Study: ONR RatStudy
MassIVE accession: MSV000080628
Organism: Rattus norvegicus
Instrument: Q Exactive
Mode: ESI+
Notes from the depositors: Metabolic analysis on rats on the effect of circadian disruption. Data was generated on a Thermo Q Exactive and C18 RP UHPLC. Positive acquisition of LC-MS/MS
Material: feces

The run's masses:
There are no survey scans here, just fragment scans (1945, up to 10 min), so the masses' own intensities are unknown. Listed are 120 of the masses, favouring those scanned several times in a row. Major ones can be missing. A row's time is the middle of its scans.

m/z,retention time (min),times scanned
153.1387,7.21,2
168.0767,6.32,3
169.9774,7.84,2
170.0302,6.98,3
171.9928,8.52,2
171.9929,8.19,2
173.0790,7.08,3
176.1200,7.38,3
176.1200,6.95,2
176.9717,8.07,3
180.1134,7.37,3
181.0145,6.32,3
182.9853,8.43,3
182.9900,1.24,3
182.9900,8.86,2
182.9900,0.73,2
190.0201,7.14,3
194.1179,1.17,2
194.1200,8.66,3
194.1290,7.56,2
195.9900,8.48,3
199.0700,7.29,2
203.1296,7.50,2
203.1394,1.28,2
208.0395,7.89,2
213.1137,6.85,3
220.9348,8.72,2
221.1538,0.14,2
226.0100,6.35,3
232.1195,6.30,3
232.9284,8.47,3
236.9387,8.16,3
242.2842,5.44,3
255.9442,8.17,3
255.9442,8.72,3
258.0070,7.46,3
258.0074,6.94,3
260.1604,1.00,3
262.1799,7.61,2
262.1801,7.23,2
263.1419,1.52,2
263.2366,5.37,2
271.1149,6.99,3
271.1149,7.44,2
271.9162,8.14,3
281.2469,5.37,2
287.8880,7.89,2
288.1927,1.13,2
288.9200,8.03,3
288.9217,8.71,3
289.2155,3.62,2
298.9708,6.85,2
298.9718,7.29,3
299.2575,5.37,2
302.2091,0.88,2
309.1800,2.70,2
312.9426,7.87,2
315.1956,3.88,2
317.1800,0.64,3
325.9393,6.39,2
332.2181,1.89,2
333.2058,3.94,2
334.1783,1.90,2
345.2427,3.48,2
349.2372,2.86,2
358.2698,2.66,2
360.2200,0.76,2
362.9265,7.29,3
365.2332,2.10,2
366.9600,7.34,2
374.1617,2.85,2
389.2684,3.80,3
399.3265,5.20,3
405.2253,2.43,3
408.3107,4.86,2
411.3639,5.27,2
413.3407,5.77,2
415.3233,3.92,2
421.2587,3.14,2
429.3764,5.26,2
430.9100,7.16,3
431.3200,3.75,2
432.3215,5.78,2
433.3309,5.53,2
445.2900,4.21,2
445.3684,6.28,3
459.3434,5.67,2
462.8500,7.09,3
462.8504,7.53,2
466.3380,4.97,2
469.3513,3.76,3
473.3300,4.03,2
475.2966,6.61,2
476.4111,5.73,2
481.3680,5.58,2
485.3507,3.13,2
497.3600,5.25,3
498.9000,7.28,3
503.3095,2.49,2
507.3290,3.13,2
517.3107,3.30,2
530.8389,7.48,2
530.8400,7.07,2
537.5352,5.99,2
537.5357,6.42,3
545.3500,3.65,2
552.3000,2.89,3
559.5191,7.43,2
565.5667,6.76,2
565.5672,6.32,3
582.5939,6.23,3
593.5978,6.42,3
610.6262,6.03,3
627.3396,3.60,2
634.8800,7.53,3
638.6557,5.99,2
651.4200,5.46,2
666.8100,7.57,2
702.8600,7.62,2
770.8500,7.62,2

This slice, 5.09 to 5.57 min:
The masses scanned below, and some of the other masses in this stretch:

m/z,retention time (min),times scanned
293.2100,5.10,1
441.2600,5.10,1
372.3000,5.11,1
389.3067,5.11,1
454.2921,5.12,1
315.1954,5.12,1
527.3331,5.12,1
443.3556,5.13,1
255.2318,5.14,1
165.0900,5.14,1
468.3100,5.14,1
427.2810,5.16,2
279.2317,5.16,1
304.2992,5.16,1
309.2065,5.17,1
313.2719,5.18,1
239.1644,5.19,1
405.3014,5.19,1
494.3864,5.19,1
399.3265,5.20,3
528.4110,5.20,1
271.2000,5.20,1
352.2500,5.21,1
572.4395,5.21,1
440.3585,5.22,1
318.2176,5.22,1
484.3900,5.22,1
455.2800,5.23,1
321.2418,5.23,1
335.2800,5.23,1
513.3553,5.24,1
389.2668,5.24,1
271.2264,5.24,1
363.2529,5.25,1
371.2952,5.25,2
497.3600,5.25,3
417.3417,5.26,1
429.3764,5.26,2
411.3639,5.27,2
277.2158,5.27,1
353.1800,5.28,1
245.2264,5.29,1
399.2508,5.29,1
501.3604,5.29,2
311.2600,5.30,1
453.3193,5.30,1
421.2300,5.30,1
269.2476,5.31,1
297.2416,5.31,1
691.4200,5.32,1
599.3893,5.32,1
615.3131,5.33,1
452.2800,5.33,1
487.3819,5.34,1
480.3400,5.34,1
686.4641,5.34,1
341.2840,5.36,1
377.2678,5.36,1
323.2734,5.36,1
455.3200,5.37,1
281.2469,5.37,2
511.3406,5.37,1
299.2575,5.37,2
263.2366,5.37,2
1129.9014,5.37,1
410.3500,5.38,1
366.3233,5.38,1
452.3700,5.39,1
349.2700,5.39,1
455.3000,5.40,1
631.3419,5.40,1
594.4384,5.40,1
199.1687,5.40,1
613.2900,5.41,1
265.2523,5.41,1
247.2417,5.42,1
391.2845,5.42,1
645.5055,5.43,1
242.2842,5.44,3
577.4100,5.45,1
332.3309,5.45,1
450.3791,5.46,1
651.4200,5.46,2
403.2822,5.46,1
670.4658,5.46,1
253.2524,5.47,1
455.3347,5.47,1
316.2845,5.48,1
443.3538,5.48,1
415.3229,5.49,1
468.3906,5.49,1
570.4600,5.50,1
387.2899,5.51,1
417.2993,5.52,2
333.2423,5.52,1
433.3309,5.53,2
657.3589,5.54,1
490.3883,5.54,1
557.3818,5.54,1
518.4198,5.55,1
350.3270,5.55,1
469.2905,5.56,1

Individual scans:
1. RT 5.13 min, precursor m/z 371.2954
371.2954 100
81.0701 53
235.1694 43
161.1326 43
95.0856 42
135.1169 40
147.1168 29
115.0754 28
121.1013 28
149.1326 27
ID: The ion is C25H39O2+. Likely class: Steroids and steroid derivatives.
Peak assignments:
  81.0701: C6H9+
  95.0856: C7H11+
  115.0754: C6H11O2+
  121.1013: C9H13+
  135.1169: C10H15+
  147.1168: C11H15+
  149.1326: C11H17+
  161.1326: C12H17+
  235.1694: C15H23O2+
  371.2954: precursor

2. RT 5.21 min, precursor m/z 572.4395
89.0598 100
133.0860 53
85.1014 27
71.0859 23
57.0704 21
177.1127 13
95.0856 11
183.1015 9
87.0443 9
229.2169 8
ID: [M+NH4]+ of C28H58O10; a weak lead is CCCCCCCCCCOCCOCCOCCOCCOCCOCCOCCOCCOCCO or something close to it.
Peak assignments:
  57.0704: C4H9+
  71.0859: C5H11+
  85.1014: C6H13+
  87.0443: C4H7O2+
  89.0598: C4H9O2+
  95.0856: C7H11+
  133.0860: C6H13O3+
  177.1127: C8H17O4+
  183.1015: C10H15O3+
  229.2169: C14H29O2+

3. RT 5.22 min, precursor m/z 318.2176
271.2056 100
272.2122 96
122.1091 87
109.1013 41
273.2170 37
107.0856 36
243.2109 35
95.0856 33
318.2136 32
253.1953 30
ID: Mass differences fit CH2O2 to 272.2122. Ranked ion formulas (unconfirmed): C18H28N3O2+, score 0.76. Top candidate: [M+H]+ of C18H27N3O2. Under C18H28N3O2+: assigned ions: 272.2122 C17H26N3+, 109.1013 C8H13+, 107.0856 C8H11+, 95.0856 C7H11+. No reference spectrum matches.

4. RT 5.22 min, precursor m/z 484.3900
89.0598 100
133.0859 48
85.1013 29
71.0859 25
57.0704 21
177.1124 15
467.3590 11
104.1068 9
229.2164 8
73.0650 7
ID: Low-mass fragments fit 104.1068 C5H14NO+, 89.0598 C4H9O2+, 85.1013 C6H13+, 71.0859 C5H11+, 57.0704 C4H9+. No formula scored well. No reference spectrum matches.

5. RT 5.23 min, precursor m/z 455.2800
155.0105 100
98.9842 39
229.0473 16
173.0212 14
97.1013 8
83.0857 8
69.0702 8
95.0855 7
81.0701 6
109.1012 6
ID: A weak lead: LPG O-15:1, C21H43O8P, [M+H]+.
Peak assignments:
  69.0702: C5H9+
  81.0701: C6H9+
  83.0857: C6H11+
  95.0855: C7H11+
  97.1013: C7H13+
  98.9842: H4O4P+
  109.1012: C8H13+
  155.0105: C3H8O5P+
  173.0212: C3H10O6P+
  229.0473: C6H14O7P+

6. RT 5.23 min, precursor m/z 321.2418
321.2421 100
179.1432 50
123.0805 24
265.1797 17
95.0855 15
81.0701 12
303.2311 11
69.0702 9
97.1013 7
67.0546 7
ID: A weak lead: FA 20:4;O, C20H32O3, [M+H]+.
Peak assignments:
  67.0546: C5H7+
  69.0702: C5H9+
  81.0701: C6H9+
  95.0855: C7H11+
  97.1013: C7H13+
  123.0805: C8H11O+
  179.1432: C12H19O+
  265.1797: C16H25O3+
  303.2311: C20H31O2+
  321.2421: precursor

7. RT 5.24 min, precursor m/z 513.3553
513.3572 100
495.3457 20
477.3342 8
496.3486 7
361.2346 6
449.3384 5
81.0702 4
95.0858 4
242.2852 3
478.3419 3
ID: Tentative composition C32H49O5+. This scan alone may not settle the call.
Peak assignments:
  81.0702: C6H9+
  95.0858: C7H11+
  477.3342: C32H45O3+
  478.3419: C32H46O3+•
  495.3457: C32H47O4+
  513.3572: precursor

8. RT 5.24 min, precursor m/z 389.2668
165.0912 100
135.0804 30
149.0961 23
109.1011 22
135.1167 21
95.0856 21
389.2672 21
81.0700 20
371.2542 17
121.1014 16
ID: Ion C24H37O4+, likely [M+H]+ of C24H36O4; structure open. This scan alone may not settle the call.
Peak assignments:
  81.0700: C6H9+
  95.0856: C7H11+
  109.1011: C8H13+
  121.1014: C9H13+
  135.0804: C9H11O+
  135.1167: C10H15+
  149.0961: C10H13O+
  165.0912: C10H13O2+
  389.2672: precursor

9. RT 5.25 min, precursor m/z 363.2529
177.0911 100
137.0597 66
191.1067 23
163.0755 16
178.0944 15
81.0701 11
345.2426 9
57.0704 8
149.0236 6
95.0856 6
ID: The ion is C22H35O4+.
Peak assignments:
  57.0704: C4H9+
  81.0701: C6H9+
  95.0856: C7H11+
  137.0597: C8H9O2+
  149.0236: C8H5O3+
  163.0755: C10H11O2+
  177.0911: C11H13O2+
  191.1067: C12H15O2+
  345.2426: C22H33O3+

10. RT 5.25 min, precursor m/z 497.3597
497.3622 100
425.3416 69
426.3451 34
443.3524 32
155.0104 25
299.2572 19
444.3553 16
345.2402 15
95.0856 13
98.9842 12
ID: Tentative composition C30H50NaO4+.
Peak assignments:
  95.0856: C7H11+
  299.2572: C18H35O3+
  497.3622: precursor

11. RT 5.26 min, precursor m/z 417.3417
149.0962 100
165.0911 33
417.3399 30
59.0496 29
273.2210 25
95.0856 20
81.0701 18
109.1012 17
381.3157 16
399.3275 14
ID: Low-mass fragments fit 109.1012 C8H13+, 95.0856 C7H11+, 81.0701 C6H9+, 59.0496 C3H7O+. No formula scored well. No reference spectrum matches.

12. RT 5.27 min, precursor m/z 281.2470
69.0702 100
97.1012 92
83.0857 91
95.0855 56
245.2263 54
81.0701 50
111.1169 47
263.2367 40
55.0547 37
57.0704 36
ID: The ion is C18H33O2+. Likely class: Fatty Acyls.
Peak assignments:
  55.0547: C4H7+
  57.0704: C4H9+
  69.0702: C5H9+
  81.0701: C6H9+
  83.0857: C6H11+
  95.0855: C7H11+
  97.1012: C7H13+
  111.1169: C8H15+
  245.2263: C18H29+
  263.2367: C18H31O+

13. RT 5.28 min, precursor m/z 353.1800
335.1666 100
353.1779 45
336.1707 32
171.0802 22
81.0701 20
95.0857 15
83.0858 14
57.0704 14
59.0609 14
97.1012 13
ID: Low-mass fragments fit 97.1012 C7H13+, 95.0857 C7H11+, 83.0858 C6H11+, 81.0701 C6H9+, 59.0609 C2H7N2+, 57.0704 C4H9+. No formula scored well. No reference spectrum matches.

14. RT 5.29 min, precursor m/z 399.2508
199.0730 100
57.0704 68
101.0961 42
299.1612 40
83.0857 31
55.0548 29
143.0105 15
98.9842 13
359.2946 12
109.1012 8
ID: Best structure, with high confidence: Tri(butoxyethyl)phosphate, CCCCOCCOP(=O)(OCCOCCCC)OCCOCCCC (C18H39O7P, [M+H]+). Likely class: Organic phosphoric acids and derivatives.
Ranked candidates for C18H39O7P [M+H]+:
  Tri(butoxyethyl)phosphate, CCCCOCCOP(=O)(OCCOCCCC)OCCOCCCC (0.94)
  something else (0.06)
Peak assignments:
  55.0548: C4H7+
  57.0704: C4H9+ (*CCCC)
  83.0857: C6H11+
  98.9842: H4O4P+
  101.0961: C6H13O+ (*CCOCCCC)
  109.1012: C8H13+
  143.0105: C2H8O5P+
  199.0730: C6H16O5P+
  299.1612: C12H28O6P+ (*OP(=O)(OCCOCCCC)OCCOCCCC)

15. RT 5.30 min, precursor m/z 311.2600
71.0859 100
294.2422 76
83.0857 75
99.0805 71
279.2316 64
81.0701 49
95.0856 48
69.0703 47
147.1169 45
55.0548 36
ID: A weak lead: FA 18:2;O methyl ester, C19H34O3, [M+H]+.
Peak assignments:
  55.0548: C4H7+
  69.0703: C5H9+
  71.0859: C5H11+
  81.0701: C6H9+
  83.0857: C6H11+
  95.0856: C7H11+
  99.0805: C6H11O+
  147.1169: C11H15+
  279.2316: C18H31O2+

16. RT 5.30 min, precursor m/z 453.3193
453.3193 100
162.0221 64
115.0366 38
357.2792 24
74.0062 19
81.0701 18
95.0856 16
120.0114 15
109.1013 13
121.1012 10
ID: Tentative composition C24H46NaO6+. This scan alone may not settle the call.
Peak assignments:
  81.0701: C6H9+
  95.0856: C7H11+
  109.1013: C8H13+
  115.0366: C3H8NaO3+
  121.1012: C9H13+
  453.3193: precursor

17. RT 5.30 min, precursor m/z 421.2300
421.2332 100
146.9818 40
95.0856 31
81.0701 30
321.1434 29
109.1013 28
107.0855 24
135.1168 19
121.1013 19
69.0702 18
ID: Elutes with scan 14, and the two masses fit one molecule, C18H39O7P, as [M+H]+ there and [M+Na]+ here. Best structure, with high confidence: Tri(butoxyethyl)phosphate, CCCCOCCOP(=O)(OCCOCCCC)OCCOCCCC (C18H39O7P, [M+Na]+). This scan alone may not settle the call.
Ranked candidates for C18H39O7P [M+Na]+:
  Tri(butoxyethyl)phosphate, CCCCOCCOP(=O)(OCCOCCCC)OCCOCCCC (0.91)
  something else (0.09)
Peak assignments:
  69.0702: C5H9+
  81.0701: C6H9+
  95.0856: C7H11+
  107.0855: C8H11+
  109.1013: C8H13+
  121.1013: C9H13+
  135.1168: C10H15+
  146.9818: C2H5NaO4P+
  321.1434: C12H27NaO6P+
  421.2332: precursor

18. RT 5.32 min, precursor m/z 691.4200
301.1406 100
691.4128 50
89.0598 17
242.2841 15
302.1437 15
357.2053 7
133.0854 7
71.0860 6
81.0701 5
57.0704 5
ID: Tentative composition C40H60NaO8+. This scan alone may not settle the call.
Peak assignments:
  57.0704: C4H9+
  71.0860: C5H11+
  81.0701: C6H9+
  301.1406: C16H22NaO4+
  691.4128: precursor

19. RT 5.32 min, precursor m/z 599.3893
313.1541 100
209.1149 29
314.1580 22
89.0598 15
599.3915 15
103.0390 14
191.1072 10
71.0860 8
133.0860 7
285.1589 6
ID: The ion is C34H56NaO7+. This scan alone may not settle the call.

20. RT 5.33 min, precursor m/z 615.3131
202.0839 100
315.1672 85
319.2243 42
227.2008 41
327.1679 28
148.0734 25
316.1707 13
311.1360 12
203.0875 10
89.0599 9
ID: Ion C33H44N4NaO6+, likely [M+Na]+ of C33H44N4O6; structure open.
Peak assignments:
  148.0734: C7H11NNaO+
  227.2008: C14H27O2+

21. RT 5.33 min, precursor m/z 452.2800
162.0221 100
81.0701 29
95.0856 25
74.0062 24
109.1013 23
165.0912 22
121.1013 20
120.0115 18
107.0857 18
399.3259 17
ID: Ion C25H42NO4S+, likely [M+H]+ of C25H41NO4S; structure open.
Ranked candidates for C25H41NO4S [M+H]+:
  CC(=O)NC(CS(=O)CC=C(C)CCC=C(C)CCC=C(C)CCC=C(C)C)C(=O)O (0.52)
  something else (0.48)
Peak assignments:
  74.0062: C2H4NS+
  81.0701: C6H9+
  95.0856: C7H11+
  107.0857: C8H11+
  109.1013: C8H13+
  120.0115: C3H6NO2S+
  121.1013: C9H13+
  162.0221: C5H8NO3S+
  165.0912: C10H13O2+

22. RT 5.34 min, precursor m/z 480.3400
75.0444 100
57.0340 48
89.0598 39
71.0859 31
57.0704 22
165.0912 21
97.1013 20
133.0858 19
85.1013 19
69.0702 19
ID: Low-mass fragments fit 97.1013 C7H13+, 89.0598 C4H9O2+, 85.1013 C6H13+, 75.0444 C3H7O2+, 71.0859 C5H11+, 69.0702 C5H9+, 57.0704 C4H9+, 57.0340 C3H5O+. No formula scored well. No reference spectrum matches.

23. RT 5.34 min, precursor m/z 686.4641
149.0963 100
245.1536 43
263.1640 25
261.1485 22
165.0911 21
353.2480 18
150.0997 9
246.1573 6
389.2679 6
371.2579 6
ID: Tentative composition C40H64NO8+.
Peak assignments:
  149.0963: C10H13O+
  165.0911: C10H13O2+
  245.1536: C16H21O2+
  261.1485: C16H21O3+
  263.1640: C16H23O3+
  353.2480: C24H33O2+
  371.2579: C24H35O3+
  389.2679: C24H37O4+

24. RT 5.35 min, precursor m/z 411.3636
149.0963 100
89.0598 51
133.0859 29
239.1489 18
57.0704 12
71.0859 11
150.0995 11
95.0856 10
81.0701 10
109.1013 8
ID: Tentative composition C29H47O+. This scan alone may not settle the call.
Ranked candidates:
  CC(C)=CCCC(C)CCCC(C)=CCCC1(C)CCc2cc(C)c(C)c(C)c2O1 as [M+H]+ (0.06)
  CC(C)=CCCC(C)CCCC(C)CCCC1(C)CCc2c(C)c(O)c(C)c(C)c2O1 as [M+H-H2O]+ (0.04)
  something else (0.90)
Peak assignments:
  57.0704: C4H9+
  71.0859: C5H11+
  81.0701: C6H9+
  95.0856: C7H11+
  109.1013: C8H13+
  149.0963: C10H13O+

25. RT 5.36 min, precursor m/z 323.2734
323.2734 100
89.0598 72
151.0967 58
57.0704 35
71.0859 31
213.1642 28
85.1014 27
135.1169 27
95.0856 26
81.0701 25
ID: Tentative composition C24H35+. Another ion of the same compound would help confirm this.
Peak assignments:
  57.0704: C4H9+
  71.0859: C5H11+
  81.0701: C6H9+
  85.1014: C6H13+
  95.0856: C7H11+
  135.1169: C10H15+
  213.1642: C16H21+
  323.2734: precursor

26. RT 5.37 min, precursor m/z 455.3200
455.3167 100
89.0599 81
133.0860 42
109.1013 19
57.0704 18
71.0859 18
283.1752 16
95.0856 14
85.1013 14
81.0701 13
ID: Low-mass fragments fit 109.1013 C8H13+, 95.0856 C7H11+, 89.0599 C4H9O2+, 85.1013 C6H13+, 81.0701 C6H9+, 71.0859 C5H11+, 57.0704 C4H9+. Ranked ion formulas (unconfirmed): C22H47O9+, score 0.09. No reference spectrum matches.

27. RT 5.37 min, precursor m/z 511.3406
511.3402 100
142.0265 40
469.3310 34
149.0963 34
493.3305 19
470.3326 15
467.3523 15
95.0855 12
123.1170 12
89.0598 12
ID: Mass differences fit H2O to 493.3305, C2H2O to 469.3310, CO2 to 467.3523. Low-mass fragments fit 123.1170 C9H15+, 95.0855 C7H11+, 89.0598 C4H9O2+. No formula scored well. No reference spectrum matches.

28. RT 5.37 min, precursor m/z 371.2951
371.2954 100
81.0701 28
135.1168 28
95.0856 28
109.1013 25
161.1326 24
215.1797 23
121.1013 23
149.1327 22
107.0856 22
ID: [M+H-2H2O]+ of C25H42O4; probably Methyl Deoxycholate, COC(=O)CCC(C)C1CCC2C3CCC4CC(O)CCC4(C)C3CC(O)C12C or a near isomer. Likely class: Steroids and steroid derivatives.
Ranked candidates:
  Methyl Deoxycholate, COC(=O)CCC(C)C1CCC2C3CCC4CC(O)CCC4(C)C3CC(O)C12C as [M+H-2H2O]+ (0.48)
  COC(=O)CCC(C)C1CCC2C3C(O)CC4CC(O)CCC4(C)C3CCC12C as [M+H-2H2O]+ (0.06)
  COC(=O)CCC(C)C1CCC2C3CCC4C=CCCC4(C)C3CC(O)C12C as [M+H-H2O]+ (0.05)
  COC(=O)CCC(C)C1CCC2C3CCC4CC(O)CCC4(C)C3C(O)CC12C as [M+H-2H2O]+ (0.05)
  CC(CCC(=O)O)C1(C)CCC2C3C(O)CC4CC(O)CCC4(C)C3CCC21C as [M+H-2H2O]+ (0.03)
  something else (0.33)
Peak assignments:
  81.0701: C6H9+
  95.0856: C7H11+
  107.0856: C8H11+
  109.1013: C8H13+
  121.1013: C9H13+
  135.1168: C10H15+
  149.1327: C11H17+
  161.1326: C12H17+
  215.1797: C16H23+
  371.2954: precursor

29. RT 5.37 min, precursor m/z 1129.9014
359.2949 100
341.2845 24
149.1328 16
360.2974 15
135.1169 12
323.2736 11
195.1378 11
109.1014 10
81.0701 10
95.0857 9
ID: Low-mass fragments fit 149.1328 C11H17+, 135.1169 C10H15+, 109.1014 C8H13+, 95.0857 C7H11+, 81.0701 C6H9+. No formula scored well. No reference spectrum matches.

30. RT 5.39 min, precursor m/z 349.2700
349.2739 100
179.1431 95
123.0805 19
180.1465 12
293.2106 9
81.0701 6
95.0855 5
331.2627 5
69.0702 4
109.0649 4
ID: Low-mass fragments fit 95.0855 C7H11+, 81.0701 C6H9+. Ranked ion formulas (unconfirmed): C17H37N2O5+, score 0.14. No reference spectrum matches.

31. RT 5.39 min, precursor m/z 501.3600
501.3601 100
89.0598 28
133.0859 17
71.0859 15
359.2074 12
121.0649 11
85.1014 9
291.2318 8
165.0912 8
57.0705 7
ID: Tentative composition C31H49O5+. This scan alone may not settle the call.
Peak assignments:
  57.0705: C4H9+
  71.0859: C5H11+
  85.1014: C6H13+
  121.0649: C8H9O+
  165.0912: C10H13O2+
  291.2318: C19H31O2+
  501.3601: precursor

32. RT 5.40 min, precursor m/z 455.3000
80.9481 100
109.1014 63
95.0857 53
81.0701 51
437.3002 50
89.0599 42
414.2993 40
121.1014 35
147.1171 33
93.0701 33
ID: Low-mass fragments fit 147.1171 C11H15+, 121.1014 C9H13+, 109.1014 C8H13+, 95.0857 C7H11+, 93.0701 C7H9+, 89.0599 C4H9O2+, 81.0701 C6H9+. No formula scored well. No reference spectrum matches.

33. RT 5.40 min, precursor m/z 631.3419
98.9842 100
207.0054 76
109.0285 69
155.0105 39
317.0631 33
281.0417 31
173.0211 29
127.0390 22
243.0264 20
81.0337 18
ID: Ranked ion formulas (unconfirmed): C28H56O13P+, score 0.15. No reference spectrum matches.

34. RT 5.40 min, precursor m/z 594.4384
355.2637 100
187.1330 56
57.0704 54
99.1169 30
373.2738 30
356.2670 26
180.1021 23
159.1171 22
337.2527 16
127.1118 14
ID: Tentative composition C34H60NO7+.
Peak assignments:
  57.0704: C4H9+
  99.1169: C7H15+
  127.1118: C8H15O+
  159.1171: C12H15+
  180.1021: C10H14NO2+
  187.1330: C10H19O3+
  373.2738: C24H37O3+

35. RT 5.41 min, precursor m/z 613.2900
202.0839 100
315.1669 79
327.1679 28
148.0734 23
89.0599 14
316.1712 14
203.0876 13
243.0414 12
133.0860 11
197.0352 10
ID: Low-mass fragments fit 89.0599 C4H9O2+. No formula scored well. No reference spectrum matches.

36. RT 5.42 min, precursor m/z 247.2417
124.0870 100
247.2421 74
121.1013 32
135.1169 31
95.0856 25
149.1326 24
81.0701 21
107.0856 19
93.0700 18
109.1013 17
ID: The ion is C18H31+.
Ranked candidates:
  octadeca-7,9,12-trien-6-ol, CCCCCC=CCC=CC=CC(O)CCCCC as [M+H-H2O]+ (0.16)
  octadeca-9,12,15-trien-8-ol, CCC=CCC=CCC=CC(O)CCCCCCC as [M+H-H2O]+ (0.08)
  octadeca-3,6,9,12-tetraene, CCC=CCC=CCC=CCC=CCCCCC as [M+H]+ (0.06)
  something else (0.70)
Peak assignments:
  81.0701: C6H9+
  93.0700: C7H9+
  95.0856: C7H11+
  107.0856: C8H11+
  109.1013: C8H13+
  121.1013: C9H13+
  135.1169: C10H15+
  149.1326: C11H17+
  247.2421: precursor

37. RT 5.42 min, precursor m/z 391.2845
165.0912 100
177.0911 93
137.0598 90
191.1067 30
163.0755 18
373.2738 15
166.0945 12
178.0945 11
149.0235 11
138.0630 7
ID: The ion is C24H39O4+.
Peak assignments:
  137.0598: C8H9O2+
  149.0235: C8H5O3+
  163.0755: C10H11O2+
  165.0912: C10H13O2+
  177.0911: C11H13O2+
  191.1067: C12H15O2+
  373.2738: C24H37O3+

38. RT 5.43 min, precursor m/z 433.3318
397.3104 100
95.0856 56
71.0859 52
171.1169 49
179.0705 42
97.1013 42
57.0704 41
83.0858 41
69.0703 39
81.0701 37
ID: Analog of cholestan-6-oxo-3,5-diol (LMST01010126) (CC(C)CCCC(C)C1CCC2C3CC(=O)C4(O)CC(O)CCC4(C)C3CCC12C); mass difference +13.9793, +O -H2. So [M+H]+ of C27H44O4. The link is tentative.
Peak assignments:
  57.0704: C4H9+
  69.0703: C5H9+
  71.0859: C5H11+
  81.0701: C6H9+
  83.0858: C6H11+
  95.0856: C7H11+
  97.1013: C7H13+
  171.1169: C13H15+
  397.3104: C27H41O2+

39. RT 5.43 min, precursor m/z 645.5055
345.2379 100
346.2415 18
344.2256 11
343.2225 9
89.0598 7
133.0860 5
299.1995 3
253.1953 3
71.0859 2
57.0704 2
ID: Low-mass fragments fit 89.0598 C4H9O2+. Ranked ion formulas (unconfirmed): C35H69N2O8+, score 0.35. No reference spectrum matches.

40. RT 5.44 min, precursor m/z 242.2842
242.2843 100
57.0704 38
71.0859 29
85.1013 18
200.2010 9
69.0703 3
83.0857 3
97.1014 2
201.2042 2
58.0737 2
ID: The ion is C16H36N+. Likely class: Organonitrogen compounds.
Peak assignments:
  57.0704: C4H9+
  69.0703: C5H9+
  71.0859: C5H11+
  83.0857: C6H11+
  85.1013: C6H13+
  97.1014: C7H13+
  242.2843: precursor

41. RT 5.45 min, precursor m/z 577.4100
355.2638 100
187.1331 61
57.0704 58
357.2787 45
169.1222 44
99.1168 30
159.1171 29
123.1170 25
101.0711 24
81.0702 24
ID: Tentative composition C34H57O7+.
Peak assignments:
  57.0704: C4H9+
  81.0702: C6H9+
  99.1168: C7H15+
  123.1170: C9H15+
  159.1171: C12H15+
  169.1222: C10H17O2+
  187.1331: C10H19O3+
  355.2638: C24H35O2+
  357.2787: C24H37O2+

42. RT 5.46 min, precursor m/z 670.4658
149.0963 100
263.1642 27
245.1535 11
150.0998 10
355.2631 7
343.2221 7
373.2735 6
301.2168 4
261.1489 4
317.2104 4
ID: Tentative composition C40H64NO7+.
Peak assignments:
  149.0963: C10H13O+
  245.1535: C16H21O2+
  263.1642: C16H23O3+
  355.2631: C24H35O2+
  373.2735: C24H37O3+

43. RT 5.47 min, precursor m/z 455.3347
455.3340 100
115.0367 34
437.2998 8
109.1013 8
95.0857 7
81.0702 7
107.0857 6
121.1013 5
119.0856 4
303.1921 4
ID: Ion C24H48NaO6+, likely [M+Na]+ of C24H48O6; structure open. This scan alone may not settle the call.
Peak assignments:
  81.0702: C6H9+
  95.0857: C7H11+
  107.0857: C8H11+
  109.1013: C8H13+
  115.0367: C3H8NaO3+
  119.0856: C9H11+
  121.1013: C9H13+
  455.3340: precursor

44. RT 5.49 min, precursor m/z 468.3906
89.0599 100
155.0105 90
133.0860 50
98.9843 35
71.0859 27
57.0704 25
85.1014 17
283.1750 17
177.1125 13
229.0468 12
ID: Ion C24H54NO7+, likely [M+NH4]+ of C24H50O7; structure open.
Ranked candidates for C24H50O7 [M+NH4]+:
  Hexaethylene glycol monododecyl ether, CCCCCCCCCCCCOCCOCCOCCOCCOCCOCCO (0.16)
  CCCCCCCC(CCCC)OCCOCCOCCOCCOCCOCCO (0.06)
  CCCCCCCCCCC(C)OCCOCCOCCOCCOCCOCCO (in silico) (0.05)
  something else (0.73)
Peak assignments:
  57.0704: C4H9+
  71.0859: C5H11+
  85.1014: C6H13+
  283.1750: C12H27O7+

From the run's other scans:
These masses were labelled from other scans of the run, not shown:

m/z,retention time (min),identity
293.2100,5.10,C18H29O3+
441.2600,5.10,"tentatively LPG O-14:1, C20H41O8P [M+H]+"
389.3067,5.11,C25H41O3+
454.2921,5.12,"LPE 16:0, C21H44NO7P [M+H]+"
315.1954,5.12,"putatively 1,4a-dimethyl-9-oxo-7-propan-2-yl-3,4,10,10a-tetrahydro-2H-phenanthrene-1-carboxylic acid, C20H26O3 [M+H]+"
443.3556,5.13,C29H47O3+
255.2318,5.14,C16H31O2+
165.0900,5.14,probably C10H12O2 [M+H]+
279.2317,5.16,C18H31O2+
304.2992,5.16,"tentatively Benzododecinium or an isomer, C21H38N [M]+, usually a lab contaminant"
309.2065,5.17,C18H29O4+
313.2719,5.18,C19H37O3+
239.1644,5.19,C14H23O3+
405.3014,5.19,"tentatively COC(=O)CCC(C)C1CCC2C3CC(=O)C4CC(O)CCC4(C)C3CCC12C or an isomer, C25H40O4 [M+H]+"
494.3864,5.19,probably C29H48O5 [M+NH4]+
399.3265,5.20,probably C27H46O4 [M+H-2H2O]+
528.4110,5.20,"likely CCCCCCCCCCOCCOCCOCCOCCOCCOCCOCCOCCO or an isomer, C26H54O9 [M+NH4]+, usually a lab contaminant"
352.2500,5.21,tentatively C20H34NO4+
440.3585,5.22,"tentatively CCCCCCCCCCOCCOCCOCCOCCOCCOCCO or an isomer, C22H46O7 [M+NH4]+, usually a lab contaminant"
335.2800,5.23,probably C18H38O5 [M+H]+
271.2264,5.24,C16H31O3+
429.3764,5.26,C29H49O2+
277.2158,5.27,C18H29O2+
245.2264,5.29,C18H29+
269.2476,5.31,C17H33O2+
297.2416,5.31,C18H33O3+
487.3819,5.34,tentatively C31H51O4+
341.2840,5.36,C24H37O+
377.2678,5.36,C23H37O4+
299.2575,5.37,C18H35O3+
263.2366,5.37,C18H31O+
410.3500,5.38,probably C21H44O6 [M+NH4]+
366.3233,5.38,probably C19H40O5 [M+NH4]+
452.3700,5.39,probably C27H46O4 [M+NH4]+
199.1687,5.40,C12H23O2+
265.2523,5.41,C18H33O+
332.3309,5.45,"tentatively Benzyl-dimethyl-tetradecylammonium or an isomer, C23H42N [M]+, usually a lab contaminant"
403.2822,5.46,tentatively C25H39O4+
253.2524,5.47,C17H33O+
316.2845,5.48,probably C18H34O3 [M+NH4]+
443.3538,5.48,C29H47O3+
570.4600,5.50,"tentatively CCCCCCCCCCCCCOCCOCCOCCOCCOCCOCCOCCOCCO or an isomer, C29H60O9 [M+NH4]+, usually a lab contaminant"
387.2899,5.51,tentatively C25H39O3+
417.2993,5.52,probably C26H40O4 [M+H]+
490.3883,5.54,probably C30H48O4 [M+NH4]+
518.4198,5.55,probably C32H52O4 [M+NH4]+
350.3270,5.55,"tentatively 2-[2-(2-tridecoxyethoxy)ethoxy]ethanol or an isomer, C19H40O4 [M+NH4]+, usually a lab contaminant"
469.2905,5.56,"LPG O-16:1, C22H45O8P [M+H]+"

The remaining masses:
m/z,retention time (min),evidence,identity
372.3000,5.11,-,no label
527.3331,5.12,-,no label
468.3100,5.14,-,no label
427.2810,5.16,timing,probably [M+Na]+ of the molecule that gives 405.3014 (C25H40O4)
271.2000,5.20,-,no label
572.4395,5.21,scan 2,"tentatively CCCCCCCCCCOCCOCCOCCOCCOCCOCCOCCOCCOCCO or an isomer, C28H58O10 [M+NH4]+, usually a lab contaminant"
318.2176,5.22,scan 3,no label
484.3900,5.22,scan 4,no label
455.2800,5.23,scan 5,"tentatively LPG O-15:1, C21H43O8P [M+H]+"
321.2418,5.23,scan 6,"tentatively FA 20:4;O, C20H32O3 [M+H]+"
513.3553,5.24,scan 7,tentatively C32H49O5+
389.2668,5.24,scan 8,probably C24H36O4 [M+H]+
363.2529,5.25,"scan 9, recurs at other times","C22H35O4+ (perhaps background, or a peak's tail)"
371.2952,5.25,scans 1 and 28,"likely Methyl Deoxycholate or an isomer, C25H42O4 [M+H-2H2O]+"
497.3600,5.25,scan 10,tentatively C30H50NaO4+
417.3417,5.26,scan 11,no label
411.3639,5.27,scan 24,tentatively C29H47O+
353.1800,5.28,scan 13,no label
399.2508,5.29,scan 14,"Tri(butoxyethyl)phosphate, C18H39O7P [M+H]+, usually a lab contaminant"
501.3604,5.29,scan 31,tentatively C31H49O5+
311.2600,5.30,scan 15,"tentatively FA 18:2;O methyl ester, C19H34O3 [M+H]+"
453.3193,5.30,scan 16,tentatively C24H46NaO6+
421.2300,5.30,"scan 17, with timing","probably [M+Na]+ of the molecule that gives 399.2508 (Tri(butoxyethyl)phosphate), usually a lab contaminant"
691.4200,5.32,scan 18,tentatively C40H60NaO8+
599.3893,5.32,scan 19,probably C34H56NaO7+
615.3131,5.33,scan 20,probably C33H44N4O6 [M+Na]+
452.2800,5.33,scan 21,probably C25H41NO4S [M+H]+
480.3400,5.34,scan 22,no label
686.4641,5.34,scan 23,tentatively C40H64NO8+
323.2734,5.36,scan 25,tentatively C24H35+
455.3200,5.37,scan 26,no label
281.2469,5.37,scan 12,C18H33O2+
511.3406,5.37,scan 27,no label
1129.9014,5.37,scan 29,no label
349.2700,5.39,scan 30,no label
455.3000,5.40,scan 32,no label
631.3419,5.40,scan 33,no label
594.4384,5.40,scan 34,tentatively C34H60NO7+
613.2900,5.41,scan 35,no label
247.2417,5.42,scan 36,C18H31+
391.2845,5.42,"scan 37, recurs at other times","C24H39O4+ (perhaps background, or a peak's tail)"
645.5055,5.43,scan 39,no label
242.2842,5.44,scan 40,C16H36N+
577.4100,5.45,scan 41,tentatively C34H57O7+
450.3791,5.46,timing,probably [M+NH4]+ of the molecule that gives 455.3347 (C24H48O6)
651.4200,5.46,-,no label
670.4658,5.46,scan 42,tentatively C40H64NO7+
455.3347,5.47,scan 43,probably C24H48O6 [M+Na]+
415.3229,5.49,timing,probably [M+H-H2O]+ of the molecule that gives 433.3309 (C27H44O4)
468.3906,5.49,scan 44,probably C24H50O7 [M+NH4]+
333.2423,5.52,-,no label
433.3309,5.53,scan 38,probably C27H44O4 [M+H]+
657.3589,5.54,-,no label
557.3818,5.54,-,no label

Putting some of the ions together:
- At 5.19 min, 2 masses probably come from one molecule, tentatively COC(=O)CCC(C)C1CCC2C3CC(=O)C4CC(O)CCC4(C)C3CCC12C or an isomer (C25H40O4): 405.3014 [M+H]+ and 427.2810 [M+Na]+.
- At 5.29 min, 2 masses probably come from one molecule, Tri(butoxyethyl)phosphate (C18H39O7P), usually a lab contaminant: 399.2508 [M+H]+ and 421.2300 [M+Na]+.
- At 5.47 min, 2 masses probably come from one molecule, C24H48O6: 455.3347 [M+Na]+ and 450.3791 [M+NH4]+.
- At 5.53 min, 2 masses probably come from one molecule, C27H44O4: 433.3309 [M+H]+ and 415.3229 [M+H-H2O]+.